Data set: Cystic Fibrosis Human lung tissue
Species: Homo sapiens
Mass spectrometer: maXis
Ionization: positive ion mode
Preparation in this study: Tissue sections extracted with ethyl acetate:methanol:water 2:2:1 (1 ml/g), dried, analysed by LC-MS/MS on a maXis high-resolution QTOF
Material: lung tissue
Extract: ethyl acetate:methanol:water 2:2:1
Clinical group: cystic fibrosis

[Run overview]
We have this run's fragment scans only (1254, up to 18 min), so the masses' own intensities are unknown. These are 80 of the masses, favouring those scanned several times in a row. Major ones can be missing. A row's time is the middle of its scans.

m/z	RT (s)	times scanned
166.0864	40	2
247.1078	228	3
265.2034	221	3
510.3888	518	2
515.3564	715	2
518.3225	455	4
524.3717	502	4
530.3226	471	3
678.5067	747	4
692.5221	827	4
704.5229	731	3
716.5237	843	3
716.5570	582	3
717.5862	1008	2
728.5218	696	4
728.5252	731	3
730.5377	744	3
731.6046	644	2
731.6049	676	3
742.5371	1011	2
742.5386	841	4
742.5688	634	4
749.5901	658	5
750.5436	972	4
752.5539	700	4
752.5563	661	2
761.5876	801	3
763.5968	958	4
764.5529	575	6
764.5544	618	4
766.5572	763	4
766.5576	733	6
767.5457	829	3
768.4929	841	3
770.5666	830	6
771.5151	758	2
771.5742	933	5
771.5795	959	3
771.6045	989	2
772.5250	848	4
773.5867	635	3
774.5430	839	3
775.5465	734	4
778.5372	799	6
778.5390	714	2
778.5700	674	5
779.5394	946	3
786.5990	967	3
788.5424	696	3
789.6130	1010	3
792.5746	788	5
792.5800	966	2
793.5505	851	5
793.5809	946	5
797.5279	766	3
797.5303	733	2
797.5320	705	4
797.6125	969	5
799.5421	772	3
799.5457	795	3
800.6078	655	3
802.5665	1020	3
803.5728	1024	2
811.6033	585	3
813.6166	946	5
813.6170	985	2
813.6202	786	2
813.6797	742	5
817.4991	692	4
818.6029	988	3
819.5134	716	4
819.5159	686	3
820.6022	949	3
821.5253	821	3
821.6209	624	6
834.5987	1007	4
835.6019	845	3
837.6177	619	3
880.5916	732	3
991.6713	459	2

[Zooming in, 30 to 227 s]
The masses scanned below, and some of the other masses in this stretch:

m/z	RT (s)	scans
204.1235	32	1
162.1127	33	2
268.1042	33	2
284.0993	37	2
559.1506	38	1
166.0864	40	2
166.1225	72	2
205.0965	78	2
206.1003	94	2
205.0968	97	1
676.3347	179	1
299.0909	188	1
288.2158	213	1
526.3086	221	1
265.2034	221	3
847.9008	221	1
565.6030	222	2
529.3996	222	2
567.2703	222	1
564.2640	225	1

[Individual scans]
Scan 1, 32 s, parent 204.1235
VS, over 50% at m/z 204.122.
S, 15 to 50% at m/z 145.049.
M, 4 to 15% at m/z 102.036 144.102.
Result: Composition C9H18NO4+; not identified further. Confidence 0.94.
Peak formulas, by exact mass: 204.122 = C9H18NO4+ precursor | 145.049 = C6H9O4+ | 144.102 = C7H14NO2+

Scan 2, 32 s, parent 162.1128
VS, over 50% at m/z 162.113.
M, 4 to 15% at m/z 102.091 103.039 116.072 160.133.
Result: Composition C7H16NO3+; not identified further. Confidence 1.00.
Peak formulas, by exact mass: 162.113 = C7H16NO3+ precursor | 116.072 = C5H10NO2+ | 103.039 = C4H7O3+ | 102.091 = C5H12NO+

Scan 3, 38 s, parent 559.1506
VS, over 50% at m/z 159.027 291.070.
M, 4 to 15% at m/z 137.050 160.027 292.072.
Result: Composition C20H24N8NaO10+; not identified further. Confidence 0.99. Class: Purine nucleosides.

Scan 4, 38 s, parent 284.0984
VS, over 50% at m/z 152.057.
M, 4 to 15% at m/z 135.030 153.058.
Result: Likely formula C10H13N5O5 ([M+H]+, ion C10H14N5O5+). Confidence 0.98. Class: Purine nucleosides.
Peak formulas, by exact mass: 152.057 = C5H6N5O+
Ranked candidates for C10H13N5O5 [M+H]+: Guanosine, Nc1nc2c(ncn2C2OC(CO)C(O)C2O)c(=O)[nH]1 (0.42) | none of these (0.58)

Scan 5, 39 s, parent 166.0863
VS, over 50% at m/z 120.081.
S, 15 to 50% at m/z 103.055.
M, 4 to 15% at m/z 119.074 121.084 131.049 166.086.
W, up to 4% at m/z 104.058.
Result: [M+H]+ of C9H11NO2: Phenylalanine, NC(Cc1ccccc1)C(=O)O. Confidence 0.93. Class: Carboxylic acids and derivatives.
Peak formulas, by exact mass: 166.086 = C9H12NO2+ precursor | 131.049 = C9H7O+ | 120.081 = C8H10N+ phenylalanine immonium | 103.055 = C8H7+
Ranked candidates for C9H11NO2 [M+H]+: Phenylalanine, NC(Cc1ccccc1)C(=O)O (0.93) | none of these (0.07)

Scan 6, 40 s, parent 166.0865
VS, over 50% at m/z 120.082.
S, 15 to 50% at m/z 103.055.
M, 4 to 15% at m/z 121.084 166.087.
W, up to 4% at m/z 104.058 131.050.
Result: C9H11NO2, seen as [M+H]+. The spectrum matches Phenylalanine, NC(Cc1ccccc1)C(=O)O (MSI level 2). (Organic acids and derivatives > Carboxylic acids and derivatives).
Peak formulas, by exact mass: 166.087 = C9H12NO2+ precursor | 131.050 = C9H7O+ | 120.082 = C8H10N+ | 103.055 = C8H7+

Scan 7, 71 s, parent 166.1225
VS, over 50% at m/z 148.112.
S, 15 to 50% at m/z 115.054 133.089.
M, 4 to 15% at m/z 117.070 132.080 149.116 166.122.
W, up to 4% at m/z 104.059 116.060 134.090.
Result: Composition C10H16NO+; not identified further. Confidence 1.00. Class: Benzene and substituted derivatives.
Peak formulas, by exact mass: 166.122 = C10H16NO+ precursor | 148.112 = C10H14N+ | 132.080 = C9H10N+ | 117.070 = C9H9+

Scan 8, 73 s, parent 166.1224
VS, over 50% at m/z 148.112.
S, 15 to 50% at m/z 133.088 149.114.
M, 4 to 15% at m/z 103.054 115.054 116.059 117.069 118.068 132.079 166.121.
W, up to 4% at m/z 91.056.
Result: Composition C10H16NO+; not identified further. Confidence 1.00. Class: Benzene and substituted derivatives.
Peak formulas, by exact mass: 166.121 = C10H16NO+ precursor | 148.112 = C10H14N+ | 132.079 = C9H10N+ | 117.069 = C9H9+ | 103.054 = C8H7+

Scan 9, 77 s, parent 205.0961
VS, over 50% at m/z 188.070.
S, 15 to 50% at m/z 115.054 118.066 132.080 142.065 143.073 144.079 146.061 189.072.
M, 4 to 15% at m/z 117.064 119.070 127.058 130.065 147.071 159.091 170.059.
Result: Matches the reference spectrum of Tryptophan. Formula C11H12N2O2, ion [M+H]+, structure NC(Cc1c[nH]c2ccccc12)C(=O)O. Compound class: Organoheterocyclic compounds > Indoles and derivatives.
Peak formulas, by exact mass: 188.070 = C11H10NO2+ | 170.059 = C11H8NO+ | 159.091 = C10H11N2+ tryptophan immonium | 146.061 = C9H8NO+ | 144.079 = C10H10N+ | 142.065 = C10H8N+ | 132.080 = C9H10N+ from *Cc1c[nH]c2ccccc12 | 130.065 = C9H8N+ indolylmethyl (quinolinium) | 118.066 = C8H8N+ from *c1c[nH]c2ccccc12 | 115.054 = C9H7+

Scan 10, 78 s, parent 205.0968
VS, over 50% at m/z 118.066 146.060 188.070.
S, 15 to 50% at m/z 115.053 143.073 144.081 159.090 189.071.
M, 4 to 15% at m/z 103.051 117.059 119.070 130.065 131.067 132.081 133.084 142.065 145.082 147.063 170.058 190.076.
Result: C11H12N2O2, seen as [M+H]+. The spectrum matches Tryptophan, NC(Cc1c[nH]c2ccccc12)C(=O)O (MSI level 2). Class: Indoles and derivatives.
Peak formulas, by exact mass: 188.070 = C11H10NO2+ | 170.058 = C11H8NO+ | 159.090 = C10H11N2+ tryptophan immonium | 146.060 = C9H8NO+ | 144.081 = C10H10N+ | 142.065 = C10H8N+ | 132.081 = C9H10N+ from *Cc1c[nH]c2ccccc12 | 130.065 = C9H8N+ indolylmethyl (quinolinium) | 118.066 = C8H8N+ from *c1c[nH]c2ccccc12 | 115.053 = C9H7+

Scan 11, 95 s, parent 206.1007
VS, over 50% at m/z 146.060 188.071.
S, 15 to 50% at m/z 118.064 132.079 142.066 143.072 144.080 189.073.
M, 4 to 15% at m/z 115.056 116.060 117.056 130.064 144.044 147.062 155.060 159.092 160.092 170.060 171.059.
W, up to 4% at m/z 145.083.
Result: Likely Tryptophan, NC(Cc1c[nH]c2ccccc12)C(=O)O (C11H12N2O2, [M+H]+). Confidence 0.79. Class: Indoles and derivatives. What was isolated is the M+1 isotope of that ion.

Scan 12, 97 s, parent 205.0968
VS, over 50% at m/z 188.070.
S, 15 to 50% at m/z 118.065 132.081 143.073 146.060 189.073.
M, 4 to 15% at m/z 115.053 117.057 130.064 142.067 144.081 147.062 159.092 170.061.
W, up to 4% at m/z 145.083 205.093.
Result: [M+H]+ of Tryptophan (C11H12N2O2); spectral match. NC(Cc1c[nH]c2ccccc12)C(=O)O. Class: Indoles and derivatives.
Peak formulas, by exact mass: 188.070 = C11H10NO2+ | 170.061 = C11H8NO+ | 159.092 = C10H11N2+ tryptophan immonium | 146.060 = C9H8NO+ | 144.081 = C10H10N+ | 132.081 = C9H10N+ from *Cc1c[nH]c2ccccc12 | 130.064 = C9H8N+ indolylmethyl (quinolinium) | 118.065 = C8H8N+ from *c1c[nH]c2ccccc12 | 115.053 = C9H7+

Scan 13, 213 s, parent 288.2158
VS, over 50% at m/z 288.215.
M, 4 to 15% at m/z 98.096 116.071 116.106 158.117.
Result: Composition C15H30NO4+; not identified further. Confidence 0.94. Class: Carboxylic acids and derivatives.
Peak formulas, by exact mass: 288.215 = C15H30NO4+ precursor | 158.117 = C8H16NO2+ | 116.106 = C6H14NO+ | 116.071 = C5H10NO2+ | 98.096 = C6H12N+

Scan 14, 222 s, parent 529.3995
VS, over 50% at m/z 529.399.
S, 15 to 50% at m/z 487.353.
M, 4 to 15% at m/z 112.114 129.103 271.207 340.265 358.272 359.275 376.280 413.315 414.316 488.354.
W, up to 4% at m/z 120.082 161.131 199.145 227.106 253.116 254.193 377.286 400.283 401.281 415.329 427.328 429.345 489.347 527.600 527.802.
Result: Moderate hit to Rocuronium, C=CC[N+]1(C2CC3C4CCC5CC(O)C(N6CCOCC6)CC5(C)C4CCC3(C)C2OC(C)=O)CCCC1; C32H53N2O4 as [M]+. The formula is firmer than the structure. Belongs to Lipids and lipid-like molecules > Steroids and steroid derivatives.
Peak formulas, by exact mass: 529.399 = C32H53N2O4+ precursor | 487.353 = C29H47N2O4+ | 429.345 = C27H45N2O2+ | 427.328 = C27H43N2O2+ | 413.315 = C26H41N2O2+ | 400.283 = C25H38NO3+ | 358.272 = C23H36NO2+ | 340.265 = C23H34NO+ | 271.207 = C19H27O+ | 199.145 = C10H19N2O2+ | 161.131 = C12H17+

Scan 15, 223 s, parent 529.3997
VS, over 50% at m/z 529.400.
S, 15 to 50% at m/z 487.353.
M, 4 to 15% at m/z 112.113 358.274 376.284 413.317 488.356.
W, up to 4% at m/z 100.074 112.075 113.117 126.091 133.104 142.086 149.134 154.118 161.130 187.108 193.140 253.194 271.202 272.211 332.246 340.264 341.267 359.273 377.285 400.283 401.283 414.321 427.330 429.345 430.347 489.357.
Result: C32H53N2O4, [M]+: Rocuronium or an isomer (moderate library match). C=CC[N+]1(C2CC3C4CCC5CC(O)C(N6CCOCC6)CC5(C)C4CCC3(C)C2OC(C)=O)CCCC1. Compound class: Steroids and steroid derivatives.
Peak formulas, by exact mass: 529.400 = C32H53N2O4+ precursor | 487.353 = C29H47N2O4+ | 429.345 = C27H45N2O2+ | 427.330 = C27H43N2O2+ | 400.283 = C25H38NO3+ | 376.284 = C23H38NO3+ | 358.274 = C23H36NO2+ | 340.264 = C23H34NO+ | 271.202 = C14H27N2O3+ | 253.194 = C19H25+ | 161.130 = C7H17N2O2+ | 149.134 = C11H17+ | 142.086 = C7H12NO2+ | 126.091 = C7H12NO+ | 112.113 = C7H14N+ | 112.075 = C6H10NO+

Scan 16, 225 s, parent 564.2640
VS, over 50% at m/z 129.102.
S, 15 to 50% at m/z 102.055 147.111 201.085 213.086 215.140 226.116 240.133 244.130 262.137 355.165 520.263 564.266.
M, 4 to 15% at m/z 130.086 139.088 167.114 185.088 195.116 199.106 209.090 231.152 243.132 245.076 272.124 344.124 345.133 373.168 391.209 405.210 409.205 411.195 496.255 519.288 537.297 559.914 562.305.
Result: No confident match or formula.

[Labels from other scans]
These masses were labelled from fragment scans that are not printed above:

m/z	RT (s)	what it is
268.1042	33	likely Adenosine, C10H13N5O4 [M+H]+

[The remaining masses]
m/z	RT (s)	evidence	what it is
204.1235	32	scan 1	C9H18NO4+
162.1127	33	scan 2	C7H16NO3+
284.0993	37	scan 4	probably C10H13N5O5 [M+H]+
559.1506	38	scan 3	C20H24N8NaO10+
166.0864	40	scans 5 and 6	Phenylalanine, C9H11NO2 [M+H]+
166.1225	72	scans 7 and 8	C10H16NO+
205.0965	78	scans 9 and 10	putatively Tryptophan, C11H12N2O2 [M+H]+
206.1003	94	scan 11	perhaps an isotope peak of C11H13N2O2+
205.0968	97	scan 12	putatively Tryptophan, C11H12N2O2 [M+H]+
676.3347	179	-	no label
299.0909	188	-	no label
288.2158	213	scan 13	C15H30NO4+
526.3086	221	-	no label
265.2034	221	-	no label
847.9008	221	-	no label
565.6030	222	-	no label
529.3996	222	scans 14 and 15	tentatively Rocuronium or an isomer, C32H53N2O4 [M]+
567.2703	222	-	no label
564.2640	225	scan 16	no label